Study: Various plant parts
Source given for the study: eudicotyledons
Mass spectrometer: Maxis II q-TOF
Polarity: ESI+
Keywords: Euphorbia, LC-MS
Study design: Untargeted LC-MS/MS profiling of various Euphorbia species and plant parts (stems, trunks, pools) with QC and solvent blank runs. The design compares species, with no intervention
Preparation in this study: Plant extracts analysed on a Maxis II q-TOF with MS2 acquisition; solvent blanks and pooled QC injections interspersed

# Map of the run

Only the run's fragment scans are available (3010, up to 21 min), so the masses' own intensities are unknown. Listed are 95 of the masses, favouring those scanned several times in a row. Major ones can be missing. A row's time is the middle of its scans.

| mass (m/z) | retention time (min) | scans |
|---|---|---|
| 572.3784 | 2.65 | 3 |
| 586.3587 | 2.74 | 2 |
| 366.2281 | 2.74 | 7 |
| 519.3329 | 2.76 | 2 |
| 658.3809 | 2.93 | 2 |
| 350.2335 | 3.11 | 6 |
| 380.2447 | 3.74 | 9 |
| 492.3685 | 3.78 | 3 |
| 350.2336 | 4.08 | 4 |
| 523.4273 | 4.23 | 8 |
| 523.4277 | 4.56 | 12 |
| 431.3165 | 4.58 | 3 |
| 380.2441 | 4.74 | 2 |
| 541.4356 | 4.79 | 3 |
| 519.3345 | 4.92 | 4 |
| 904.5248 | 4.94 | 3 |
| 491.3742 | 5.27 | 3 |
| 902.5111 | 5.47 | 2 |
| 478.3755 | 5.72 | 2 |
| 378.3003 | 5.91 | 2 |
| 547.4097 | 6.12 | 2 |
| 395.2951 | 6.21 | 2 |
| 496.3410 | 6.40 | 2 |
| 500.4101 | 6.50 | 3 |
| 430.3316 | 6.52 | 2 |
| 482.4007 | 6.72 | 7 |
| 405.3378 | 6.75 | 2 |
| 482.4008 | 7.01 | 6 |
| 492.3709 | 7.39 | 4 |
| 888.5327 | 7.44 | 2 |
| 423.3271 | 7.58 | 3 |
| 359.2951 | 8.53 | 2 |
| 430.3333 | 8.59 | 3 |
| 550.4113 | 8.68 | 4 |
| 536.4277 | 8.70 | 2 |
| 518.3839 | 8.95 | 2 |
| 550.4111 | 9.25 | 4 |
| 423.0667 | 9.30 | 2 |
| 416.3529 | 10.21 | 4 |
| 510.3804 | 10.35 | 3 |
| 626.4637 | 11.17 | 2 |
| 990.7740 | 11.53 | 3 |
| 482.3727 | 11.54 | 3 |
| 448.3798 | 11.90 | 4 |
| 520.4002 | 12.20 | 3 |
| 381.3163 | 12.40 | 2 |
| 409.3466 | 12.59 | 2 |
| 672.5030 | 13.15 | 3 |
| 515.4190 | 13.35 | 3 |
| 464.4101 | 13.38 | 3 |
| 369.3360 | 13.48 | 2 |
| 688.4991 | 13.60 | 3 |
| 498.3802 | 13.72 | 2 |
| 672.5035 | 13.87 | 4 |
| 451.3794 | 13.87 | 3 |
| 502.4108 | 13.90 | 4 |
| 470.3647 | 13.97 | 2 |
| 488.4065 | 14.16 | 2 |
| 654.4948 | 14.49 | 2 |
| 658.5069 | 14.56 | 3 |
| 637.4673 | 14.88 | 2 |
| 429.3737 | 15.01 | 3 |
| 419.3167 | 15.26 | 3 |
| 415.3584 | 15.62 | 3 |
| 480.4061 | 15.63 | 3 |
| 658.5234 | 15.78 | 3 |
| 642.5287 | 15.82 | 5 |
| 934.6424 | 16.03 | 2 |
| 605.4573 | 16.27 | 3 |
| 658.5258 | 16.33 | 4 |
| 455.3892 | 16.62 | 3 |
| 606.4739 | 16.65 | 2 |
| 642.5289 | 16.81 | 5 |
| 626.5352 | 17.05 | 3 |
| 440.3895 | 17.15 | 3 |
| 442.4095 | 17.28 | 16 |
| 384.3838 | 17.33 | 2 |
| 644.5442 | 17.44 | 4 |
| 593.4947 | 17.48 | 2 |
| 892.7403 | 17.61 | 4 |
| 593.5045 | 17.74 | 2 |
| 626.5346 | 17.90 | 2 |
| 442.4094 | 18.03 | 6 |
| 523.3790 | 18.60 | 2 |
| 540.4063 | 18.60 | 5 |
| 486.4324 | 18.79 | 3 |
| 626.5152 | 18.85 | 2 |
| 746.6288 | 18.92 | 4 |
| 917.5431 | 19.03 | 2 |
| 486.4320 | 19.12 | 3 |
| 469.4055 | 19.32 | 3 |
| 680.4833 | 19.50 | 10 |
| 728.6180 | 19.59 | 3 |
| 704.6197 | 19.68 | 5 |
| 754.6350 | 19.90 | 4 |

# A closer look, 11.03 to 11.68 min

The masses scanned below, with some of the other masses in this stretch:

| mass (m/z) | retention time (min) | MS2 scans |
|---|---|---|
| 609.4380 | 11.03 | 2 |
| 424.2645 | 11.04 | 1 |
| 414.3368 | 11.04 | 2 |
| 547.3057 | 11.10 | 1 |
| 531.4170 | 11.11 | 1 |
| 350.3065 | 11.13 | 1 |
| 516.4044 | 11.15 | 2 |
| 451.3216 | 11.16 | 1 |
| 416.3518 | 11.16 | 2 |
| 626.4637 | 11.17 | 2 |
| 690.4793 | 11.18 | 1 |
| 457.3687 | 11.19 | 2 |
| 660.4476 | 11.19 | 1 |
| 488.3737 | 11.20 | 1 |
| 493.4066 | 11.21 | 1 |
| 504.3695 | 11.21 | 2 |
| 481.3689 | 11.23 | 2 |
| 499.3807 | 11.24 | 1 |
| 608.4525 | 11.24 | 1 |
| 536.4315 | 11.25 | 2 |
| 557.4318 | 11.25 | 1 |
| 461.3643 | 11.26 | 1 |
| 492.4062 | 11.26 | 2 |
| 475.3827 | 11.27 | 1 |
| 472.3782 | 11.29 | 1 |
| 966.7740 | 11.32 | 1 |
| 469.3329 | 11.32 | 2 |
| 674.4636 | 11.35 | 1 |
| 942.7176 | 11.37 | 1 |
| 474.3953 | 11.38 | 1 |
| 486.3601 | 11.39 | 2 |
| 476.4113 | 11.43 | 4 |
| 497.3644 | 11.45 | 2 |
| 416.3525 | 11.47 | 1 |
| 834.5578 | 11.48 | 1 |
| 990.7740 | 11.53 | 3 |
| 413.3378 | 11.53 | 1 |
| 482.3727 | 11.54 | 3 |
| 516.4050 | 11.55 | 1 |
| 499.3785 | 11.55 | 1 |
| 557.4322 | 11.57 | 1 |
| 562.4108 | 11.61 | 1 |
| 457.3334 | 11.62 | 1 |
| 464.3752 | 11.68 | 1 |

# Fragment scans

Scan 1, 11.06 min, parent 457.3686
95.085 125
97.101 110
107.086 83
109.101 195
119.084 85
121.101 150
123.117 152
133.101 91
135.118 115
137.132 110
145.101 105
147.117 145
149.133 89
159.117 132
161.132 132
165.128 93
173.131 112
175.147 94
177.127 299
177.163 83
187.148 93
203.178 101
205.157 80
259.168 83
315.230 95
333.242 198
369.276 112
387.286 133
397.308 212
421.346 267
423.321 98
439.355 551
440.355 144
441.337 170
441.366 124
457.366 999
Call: Ion formula C30H49O3+; adduct and structure open.
Fragment ions:
- m/z 457.366 C30H49O3+ precursor
- m/z 441.337 C29H45O3+ (loss of CH4)
- m/z 439.355 C30H47O2+ (loss of H2O)
- m/z 421.346 C30H45O+ (loss of 2 H2O)
- m/z 397.308 C27H41O2+ (loss of C3H8O)
- m/z 333.242 C21H33O3+
- m/z 315.230 C21H31O2+
- m/z 259.168 C17H23O2+
- m/z 187.148 C14H19+
- m/z 177.127 C12H17O+
- m/z 165.128 C11H17O+
- m/z 159.117 C12H15+
- m/z 145.101 C11H13+
- m/z 137.132 C10H17+
- m/z 109.101 C8H13+
- m/z 107.086 C8H11+
- m/z 97.101 C7H13+
- m/z 95.085 C7H11+

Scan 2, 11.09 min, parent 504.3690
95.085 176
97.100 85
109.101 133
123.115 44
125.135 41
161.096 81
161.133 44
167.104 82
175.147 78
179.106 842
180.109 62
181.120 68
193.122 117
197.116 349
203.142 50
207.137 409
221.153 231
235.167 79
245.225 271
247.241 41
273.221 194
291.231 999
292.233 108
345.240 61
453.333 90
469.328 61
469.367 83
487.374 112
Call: Ion C30H50NO5+, likely [M+NH4]+ of C30H46O5; structure open.
Fragment ions:
- m/z 291.231 C19H31O2+
- m/z 273.221 C19H29O+
- m/z 247.241 C18H31+
- m/z 221.153 C14H21O2+
- m/z 207.137 C13H19O2+
- m/z 203.142 C14H19O+
- m/z 197.116 C11H17O3+
- m/z 193.122 C12H17O2+
- m/z 179.106 C11H15O2+
- m/z 161.096 C11H13O+
- m/z 109.101 C8H13+
- m/z 95.085 C7H11+

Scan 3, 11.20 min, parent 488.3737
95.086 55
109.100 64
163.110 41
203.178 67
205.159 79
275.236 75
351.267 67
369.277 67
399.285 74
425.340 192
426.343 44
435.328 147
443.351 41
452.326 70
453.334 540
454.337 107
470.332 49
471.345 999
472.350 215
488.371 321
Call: Ion formula C30H50NO4+; adduct and structure open.
Fragment ions:
- m/z 488.371 C30H50NO4+ precursor
- m/z 471.345 C30H47O4+ (loss of NH3)
- m/z 453.334 C30H45O3+ (loss of H2O + NH3)
- m/z 443.351 C29H47O3+ (loss of CH3NO)
- m/z 435.328 C30H43O2+ (loss of 2 H2O + NH3)
- m/z 425.340 C29H45O2+ (loss of CH5NO2)
- m/z 369.277 C25H37O2+
- m/z 275.236 C19H31O+
- m/z 205.159 C14H21O+
- m/z 95.086 C7H11+

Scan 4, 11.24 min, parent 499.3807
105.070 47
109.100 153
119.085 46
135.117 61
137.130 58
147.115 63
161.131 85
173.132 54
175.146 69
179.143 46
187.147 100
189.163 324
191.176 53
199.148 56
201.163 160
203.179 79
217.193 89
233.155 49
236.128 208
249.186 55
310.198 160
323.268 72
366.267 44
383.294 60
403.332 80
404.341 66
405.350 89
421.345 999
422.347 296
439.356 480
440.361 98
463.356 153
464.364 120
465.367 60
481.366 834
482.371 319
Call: Ion formula C32H51O4+; adduct and structure open.
Fragment ions:
- m/z 481.366 C32H49O3+ (loss of H2O)
- m/z 464.364 C32H48O2+•
- m/z 463.356 C32H47O2+ (loss of 2 H2O)
- m/z 439.356 C30H47O2+ (loss of C2H4O2)
- m/z 421.345 C30H45O+ (loss of C2H6O3)
- m/z 405.350 C30H45+ (loss of C2H6O4)
- m/z 383.294 C26H39O2+
- m/z 249.186 C16H25O2+
- m/z 203.179 C15H23+
- m/z 201.163 C15H21+
- m/z 199.148 C15H19+
- m/z 189.163 C14H21+
- m/z 187.147 C14H19+
- m/z 179.143 C12H19O+
- m/z 173.132 C13H17+
- m/z 119.085 C9H11+
- m/z 105.070 C8H9+

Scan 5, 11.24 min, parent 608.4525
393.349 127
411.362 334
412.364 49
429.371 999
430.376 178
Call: Ion C35H62NO7+, likely [M+NH4]+ of C35H58O7; structure open.
Fragment ions:
- m/z 429.371 C29H49O2+
- m/z 411.362 C29H47O+

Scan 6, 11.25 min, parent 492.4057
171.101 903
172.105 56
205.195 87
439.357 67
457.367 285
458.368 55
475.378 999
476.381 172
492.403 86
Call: Ion formula C30H54NO4+; adduct and structure open.
Fragment ions:
- m/z 492.403 C30H54NO4+ precursor
- m/z 475.378 C30H51O4+ (loss of NH3)
- m/z 457.367 C30H49O3+ (loss of H2O + NH3)
- m/z 439.357 C30H47O2+ (loss of 2 H2O + NH3)
- m/z 205.195 C15H25+
- m/z 171.101 C9H15O3+

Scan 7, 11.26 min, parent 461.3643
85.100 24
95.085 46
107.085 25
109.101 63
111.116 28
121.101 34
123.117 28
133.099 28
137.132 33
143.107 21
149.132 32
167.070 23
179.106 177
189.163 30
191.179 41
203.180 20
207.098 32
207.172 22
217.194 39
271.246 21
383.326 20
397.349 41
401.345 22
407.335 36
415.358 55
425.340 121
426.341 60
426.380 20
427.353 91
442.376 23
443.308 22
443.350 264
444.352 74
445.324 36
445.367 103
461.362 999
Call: Ion formula C29H49O4+; adduct and structure open.
Fragment ions:
- m/z 461.362 C29H49O4+ precursor
- m/z 443.350 C29H47O3+ (loss of H2O)
- m/z 425.340 C29H45O2+ (loss of 2 H2O)
- m/z 415.358 C28H47O2+ (loss of CH2O2)
- m/z 217.194 C16H25+
- m/z 203.180 C15H23+
- m/z 191.179 C14H23+
- m/z 189.163 C14H21+
- m/z 179.106 C11H15O2+
- m/z 167.070 C9H11O3+
- m/z 143.107 C8H15O2+
- m/z 137.132 C10H17+
- m/z 111.116 C8H15+
- m/z 109.101 C8H13+
- m/z 107.085 C8H11+
- m/z 95.085 C7H11+

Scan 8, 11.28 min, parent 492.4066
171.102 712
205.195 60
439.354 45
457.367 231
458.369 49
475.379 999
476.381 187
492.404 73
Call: Ion C30H54NO4+, likely [M+NH4]+ of C30H50O4; structure open.
Fragment ions:
- m/z 492.404 C30H54NO4+ precursor
- m/z 475.379 C30H51O4+ (loss of NH3)
- m/z 457.367 C30H49O3+ (loss of H2O + NH3)
- m/z 205.195 C15H25+
- m/z 171.102 C9H15O3+

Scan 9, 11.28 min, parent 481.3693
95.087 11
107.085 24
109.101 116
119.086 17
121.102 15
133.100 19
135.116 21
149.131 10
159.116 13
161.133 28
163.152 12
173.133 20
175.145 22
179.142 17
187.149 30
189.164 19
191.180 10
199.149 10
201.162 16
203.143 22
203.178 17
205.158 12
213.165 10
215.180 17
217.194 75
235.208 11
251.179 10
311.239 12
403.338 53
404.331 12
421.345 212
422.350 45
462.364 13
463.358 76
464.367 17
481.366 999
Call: Ion formula C32H49O3+; adduct and structure open.
Fragment ions:
- m/z 481.366 C32H49O3+ precursor
- m/z 463.358 C32H47O2+ (loss of H2O)
- m/z 421.345 C30H45O+ (loss of C2H4O2)
- m/z 403.338 C30H43+ (loss of C2H6O3)
- m/z 251.179 C19H23+
- m/z 215.180 C16H23+
- m/z 213.165 C16H21+
- m/z 205.158 C14H21O+
- m/z 203.143 C14H19O+
- m/z 199.149 C15H19+
- m/z 191.180 C14H23+
- m/z 189.164 C14H21+
- m/z 187.149 C14H19+
- m/z 173.133 C13H17+
- m/z 159.116 C12H15+
- m/z 119.086 C9H11+
- m/z 109.101 C8H13+
- m/z 107.085 C8H11+

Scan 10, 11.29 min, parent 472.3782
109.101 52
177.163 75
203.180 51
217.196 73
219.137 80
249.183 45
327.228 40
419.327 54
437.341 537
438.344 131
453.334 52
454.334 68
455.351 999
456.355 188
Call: Ion C30H50NO3+, likely [M+NH4]+ of C30H46O3; structure open.
Fragment ions:
- m/z 455.351 C30H47O3+ (loss of NH3)
- m/z 437.341 C30H45O2+ (loss of H2O + NH3)
- m/z 219.137 C14H19O2+
- m/z 217.196 C16H25+
- m/z 203.180 C15H23+
- m/z 177.163 C13H21+
- m/z 109.101 C8H13+

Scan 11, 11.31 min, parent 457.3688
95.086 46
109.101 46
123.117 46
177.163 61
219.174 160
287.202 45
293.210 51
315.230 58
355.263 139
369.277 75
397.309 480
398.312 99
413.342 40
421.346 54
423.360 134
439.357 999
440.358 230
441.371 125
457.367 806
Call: Ion formula C30H49O3+; adduct and structure open.
Fragment ions:
- m/z 457.367 C30H49O3+ precursor
- m/z 439.357 C30H47O2+ (loss of H2O)
- m/z 421.346 C30H45O+ (loss of 2 H2O)
- m/z 413.342 C28H45O2+ (loss of C2H4O)
- m/z 397.309 C27H41O2+ (loss of C3H8O)
- m/z 369.277 C25H37O2+ (loss of C5H12O)
- m/z 355.263 C24H35O2+
- m/z 315.230 C21H31O2+
- m/z 293.210 C18H29O3+
- m/z 287.202 C19H27O2+
- m/z 219.174 C15H23O+
- m/z 177.163 C13H21+
- m/z 109.101 C8H13+
- m/z 95.086 C7H11+

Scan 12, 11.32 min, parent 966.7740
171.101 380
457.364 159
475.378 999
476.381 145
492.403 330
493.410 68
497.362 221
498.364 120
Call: Ion C60H104NO8+, likely [2M+NH4]+ of C30H50O4; structure open. This ion alone may not settle the call.
Fragment ions:
- m/z 497.362 C32H49O4+
- m/z 493.410 C27H57O7+
- m/z 492.403 C30H54NO4+
- m/z 475.378 C30H51O4+
- m/z 171.101 C9H15O3+

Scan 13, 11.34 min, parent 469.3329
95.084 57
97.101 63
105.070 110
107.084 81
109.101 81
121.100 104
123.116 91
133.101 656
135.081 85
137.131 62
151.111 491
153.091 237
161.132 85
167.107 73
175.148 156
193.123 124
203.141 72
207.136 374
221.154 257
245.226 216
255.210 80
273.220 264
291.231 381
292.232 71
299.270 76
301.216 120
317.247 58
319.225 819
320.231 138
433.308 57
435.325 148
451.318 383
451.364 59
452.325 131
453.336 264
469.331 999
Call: Ion formula C30H45O4+; adduct and structure open.
Fragment ions:
- m/z 469.331 C30H45O4+ precursor
- m/z 451.318 C30H43O3+ (loss of H2O)
- m/z 433.308 C30H41O2+ (loss of 2 H2O)
- m/z 319.225 C20H31O3+
- m/z 317.247 C21H33O2+
- m/z 301.216 C20H29O2+
- m/z 291.231 C19H31O2+
- m/z 273.220 C19H29O+
- m/z 255.210 C19H27+
- m/z 245.226 C18H29+
- m/z 221.154 C14H21O2+
- m/z 193.123 C12H17O2+
- m/z 167.107 C10H15O2+
- m/z 153.091 C9H13O2+
- m/z 151.111 C10H15O+
- m/z 137.131 C10H17+
- m/z 135.081 C9H11O+
- m/z 109.101 C8H13+
- m/z 105.070 C8H9+
- m/z 97.101 C7H13+

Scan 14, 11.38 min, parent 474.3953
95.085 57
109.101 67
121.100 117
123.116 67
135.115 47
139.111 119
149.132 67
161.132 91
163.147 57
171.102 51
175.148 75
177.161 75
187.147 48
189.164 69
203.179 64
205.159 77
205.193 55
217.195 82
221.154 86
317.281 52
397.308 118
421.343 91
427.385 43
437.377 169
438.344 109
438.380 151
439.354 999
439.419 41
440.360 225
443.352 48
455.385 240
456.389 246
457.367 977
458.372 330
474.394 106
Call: Ion formula C30H52NO3+; adduct and structure open. A better scan would help confirm this.

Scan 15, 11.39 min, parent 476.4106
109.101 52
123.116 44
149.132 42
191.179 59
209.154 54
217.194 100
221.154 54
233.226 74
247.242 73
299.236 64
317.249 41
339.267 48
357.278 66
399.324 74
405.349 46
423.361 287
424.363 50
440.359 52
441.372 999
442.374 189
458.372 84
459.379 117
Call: Ion C30H54NO3+, likely [M+NH4]+ of C30H50O3; structure open.
Fragment ions:
- m/z 441.372 C30H49O2+ (loss of H2O + NH3)
- m/z 423.361 C30H47O+ (loss of 2 H2O + NH3)
- m/z 399.324 C27H43O2+
- m/z 317.249 C21H33O2+
- m/z 247.242 C18H31+
- m/z 233.226 C17H29+
- m/z 221.154 C14H21O2+
- m/z 217.194 C16H25+
- m/z 209.154 C13H21O2+
- m/z 191.179 C14H23+
- m/z 109.101 C8H13+

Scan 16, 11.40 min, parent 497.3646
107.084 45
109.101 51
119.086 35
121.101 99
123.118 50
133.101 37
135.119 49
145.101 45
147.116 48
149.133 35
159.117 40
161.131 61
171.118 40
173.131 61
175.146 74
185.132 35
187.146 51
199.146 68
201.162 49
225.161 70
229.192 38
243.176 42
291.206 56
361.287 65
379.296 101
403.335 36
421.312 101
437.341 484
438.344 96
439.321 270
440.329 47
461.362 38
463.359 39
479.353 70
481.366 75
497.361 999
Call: Ion formula C32H49O4+; adduct and structure open. A better scan would help confirm this.
Fragment ions:
- m/z 497.361 C32H49O4+ precursor
- m/z 479.353 C32H47O3+ (loss of H2O)
- m/z 439.321 C29H43O3+ (loss of C3H6O)
- m/z 437.341 C30H45O2+ (loss of C2H4O2)
- m/z 421.312 C29H41O2+ (loss of C3H8O2)
- m/z 403.335 C30H43+ (loss of C2H6O4)
- m/z 361.287 C27H37+
- m/z 185.132 C14H17+
- m/z 171.118 C13H15+
- m/z 159.117 C12H15+
- m/z 145.101 C11H13+
- m/z 119.086 C9H11+
- m/z 109.101 C8H13+

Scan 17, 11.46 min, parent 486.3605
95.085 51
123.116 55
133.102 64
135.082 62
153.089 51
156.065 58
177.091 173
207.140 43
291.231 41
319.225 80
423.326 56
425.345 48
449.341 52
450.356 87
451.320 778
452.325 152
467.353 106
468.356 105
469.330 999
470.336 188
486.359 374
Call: Tentative composition C30H48NO4+.
Fragment ions:
- m/z 486.359 C30H48NO4+ precursor
- m/z 469.330 C30H45O4+ (loss of NH3)
- m/z 451.320 C30H43O3+ (loss of H2O + NH3)
- m/z 423.326 C29H43O2+ (loss of CH5NO2)
- m/z 319.225 C20H31O3+
- m/z 291.231 C19H31O2+
- m/z 177.091 C11H13O2+
- m/z 156.065 C7H10NO3+
- m/z 95.085 C7H11+

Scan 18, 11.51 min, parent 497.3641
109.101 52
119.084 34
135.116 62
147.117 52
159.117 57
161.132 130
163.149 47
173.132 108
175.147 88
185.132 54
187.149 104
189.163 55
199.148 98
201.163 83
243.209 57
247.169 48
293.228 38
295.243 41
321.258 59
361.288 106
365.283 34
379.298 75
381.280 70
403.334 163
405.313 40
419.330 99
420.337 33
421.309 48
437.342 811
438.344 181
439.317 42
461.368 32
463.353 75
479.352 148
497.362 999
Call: Ion formula C32H49O4+; adduct and structure open.
Fragment ions:
- m/z 497.362 C32H49O4+ precursor
- m/z 479.352 C32H47O3+ (loss of H2O)
- m/z 437.342 C30H45O2+ (loss of C2H4O2)
- m/z 421.309 C29H41O2+ (loss of C3H8O2)
- m/z 419.330 C30H43O+ (loss of C2H6O3)
- m/z 403.334 C30H43+ (loss of C2H6O4)
- m/z 381.280 C26H37O2+
- m/z 379.298 C27H39O+
- m/z 365.283 C26H37O+
- m/z 361.288 C27H37+
- m/z 321.258 C24H33+
- m/z 295.243 C22H31+
- m/z 293.228 C22H29+
- m/z 247.169 C16H23O2+
- m/z 201.163 C15H21+
- m/z 199.148 C15H19+
- m/z 189.163 C14H21+
- m/z 187.149 C14H19+
- m/z 185.132 C14H17+
- m/z 173.132 C13H17+
- m/z 159.117 C12H15+
- m/z 109.101 C8H13+

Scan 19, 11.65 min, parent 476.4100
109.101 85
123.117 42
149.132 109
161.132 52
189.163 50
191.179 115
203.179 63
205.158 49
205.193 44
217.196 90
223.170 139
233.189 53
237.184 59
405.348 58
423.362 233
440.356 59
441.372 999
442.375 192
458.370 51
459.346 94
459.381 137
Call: Ion formula C30H54NO3+; adduct and structure open.
Fragment ions:
- m/z 459.381 C30H51O3+ (loss of NH3)
- m/z 441.372 C30H49O2+ (loss of H2O + NH3)
- m/z 423.362 C30H47O+ (loss of 2 H2O + NH3)
- m/z 237.184 C15H25O2+
- m/z 233.189 C16H25O+
- m/z 223.170 C14H23O2+
- m/z 205.158 C14H21O+
- m/z 203.179 C15H23+
- m/z 191.179 C14H23+
- m/z 189.163 C14H21+
- m/z 109.101 C8H13+

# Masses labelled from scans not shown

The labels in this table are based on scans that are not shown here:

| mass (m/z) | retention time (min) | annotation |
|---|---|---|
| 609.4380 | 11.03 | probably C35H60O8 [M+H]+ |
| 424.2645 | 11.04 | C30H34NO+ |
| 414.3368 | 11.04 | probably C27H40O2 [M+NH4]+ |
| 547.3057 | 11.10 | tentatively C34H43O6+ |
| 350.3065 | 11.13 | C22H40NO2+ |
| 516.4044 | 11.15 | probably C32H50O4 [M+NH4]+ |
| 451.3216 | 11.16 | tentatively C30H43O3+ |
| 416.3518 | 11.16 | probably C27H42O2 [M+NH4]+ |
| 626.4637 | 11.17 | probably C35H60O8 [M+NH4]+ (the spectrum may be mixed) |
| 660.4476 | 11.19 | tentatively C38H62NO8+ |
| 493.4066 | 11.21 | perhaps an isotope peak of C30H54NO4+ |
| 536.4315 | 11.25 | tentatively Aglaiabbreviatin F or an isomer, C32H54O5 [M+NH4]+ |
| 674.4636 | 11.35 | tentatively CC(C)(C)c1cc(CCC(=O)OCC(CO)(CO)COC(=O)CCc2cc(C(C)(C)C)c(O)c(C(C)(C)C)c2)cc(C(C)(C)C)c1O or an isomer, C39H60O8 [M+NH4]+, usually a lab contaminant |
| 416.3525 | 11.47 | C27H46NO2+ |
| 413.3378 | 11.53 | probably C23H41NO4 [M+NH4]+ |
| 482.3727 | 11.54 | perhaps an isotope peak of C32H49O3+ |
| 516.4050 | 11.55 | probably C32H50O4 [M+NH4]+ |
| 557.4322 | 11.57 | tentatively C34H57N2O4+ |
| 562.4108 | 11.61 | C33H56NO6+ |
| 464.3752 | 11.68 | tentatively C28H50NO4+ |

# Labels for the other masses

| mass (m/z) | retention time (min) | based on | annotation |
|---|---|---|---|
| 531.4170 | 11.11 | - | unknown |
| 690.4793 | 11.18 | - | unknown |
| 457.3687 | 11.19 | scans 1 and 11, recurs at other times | C30H49O3+ (perhaps background, or a peak's tail) |
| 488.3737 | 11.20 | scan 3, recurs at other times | C30H50NO4+ (perhaps background, or a peak's tail) |
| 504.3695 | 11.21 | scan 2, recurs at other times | probably C30H46O5 [M+NH4]+ (perhaps background, or a peak's tail) |
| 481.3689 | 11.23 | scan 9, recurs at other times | C32H49O3+ (perhaps background, or a peak's tail) |
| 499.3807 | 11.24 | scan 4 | C32H51O4+ |
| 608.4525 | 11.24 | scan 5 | probably C35H58O7 [M+NH4]+ |
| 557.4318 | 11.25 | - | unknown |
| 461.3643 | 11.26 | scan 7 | C29H49O4+ |
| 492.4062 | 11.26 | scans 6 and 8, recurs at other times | probably C30H50O4 [M+NH4]+ (perhaps background, or a peak's tail) |
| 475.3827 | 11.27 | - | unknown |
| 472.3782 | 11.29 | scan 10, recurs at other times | probably C30H46O3 [M+NH4]+ (perhaps background, or a peak's tail) |
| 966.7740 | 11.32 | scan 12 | probably C30H50O4 [2M+NH4]+ |
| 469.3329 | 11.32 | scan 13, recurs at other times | C30H45O4+ (perhaps background, or a peak's tail) |
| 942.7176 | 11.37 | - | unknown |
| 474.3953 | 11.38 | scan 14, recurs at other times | probably C30H52NO3+ (perhaps background, or a peak's tail) |
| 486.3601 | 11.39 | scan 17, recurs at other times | tentatively C30H48NO4+ (perhaps background, or a peak's tail) |
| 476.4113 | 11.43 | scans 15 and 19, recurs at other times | probably C30H50O3 [M+NH4]+ (perhaps background, or a peak's tail) |
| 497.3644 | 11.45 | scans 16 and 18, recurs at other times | probably C32H49O4+ (perhaps background, or a peak's tail) |
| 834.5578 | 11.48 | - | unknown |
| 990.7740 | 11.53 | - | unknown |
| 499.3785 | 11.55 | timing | probably [M+H]+ of the molecule that gives 516.4050 (C32H50O4) |
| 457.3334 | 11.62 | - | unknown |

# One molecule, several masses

- At 11.55 min, 2 masses probably come from one molecule, C32H50O4: 516.4050 [M+NH4]+ and 499.3785 [M+H]+.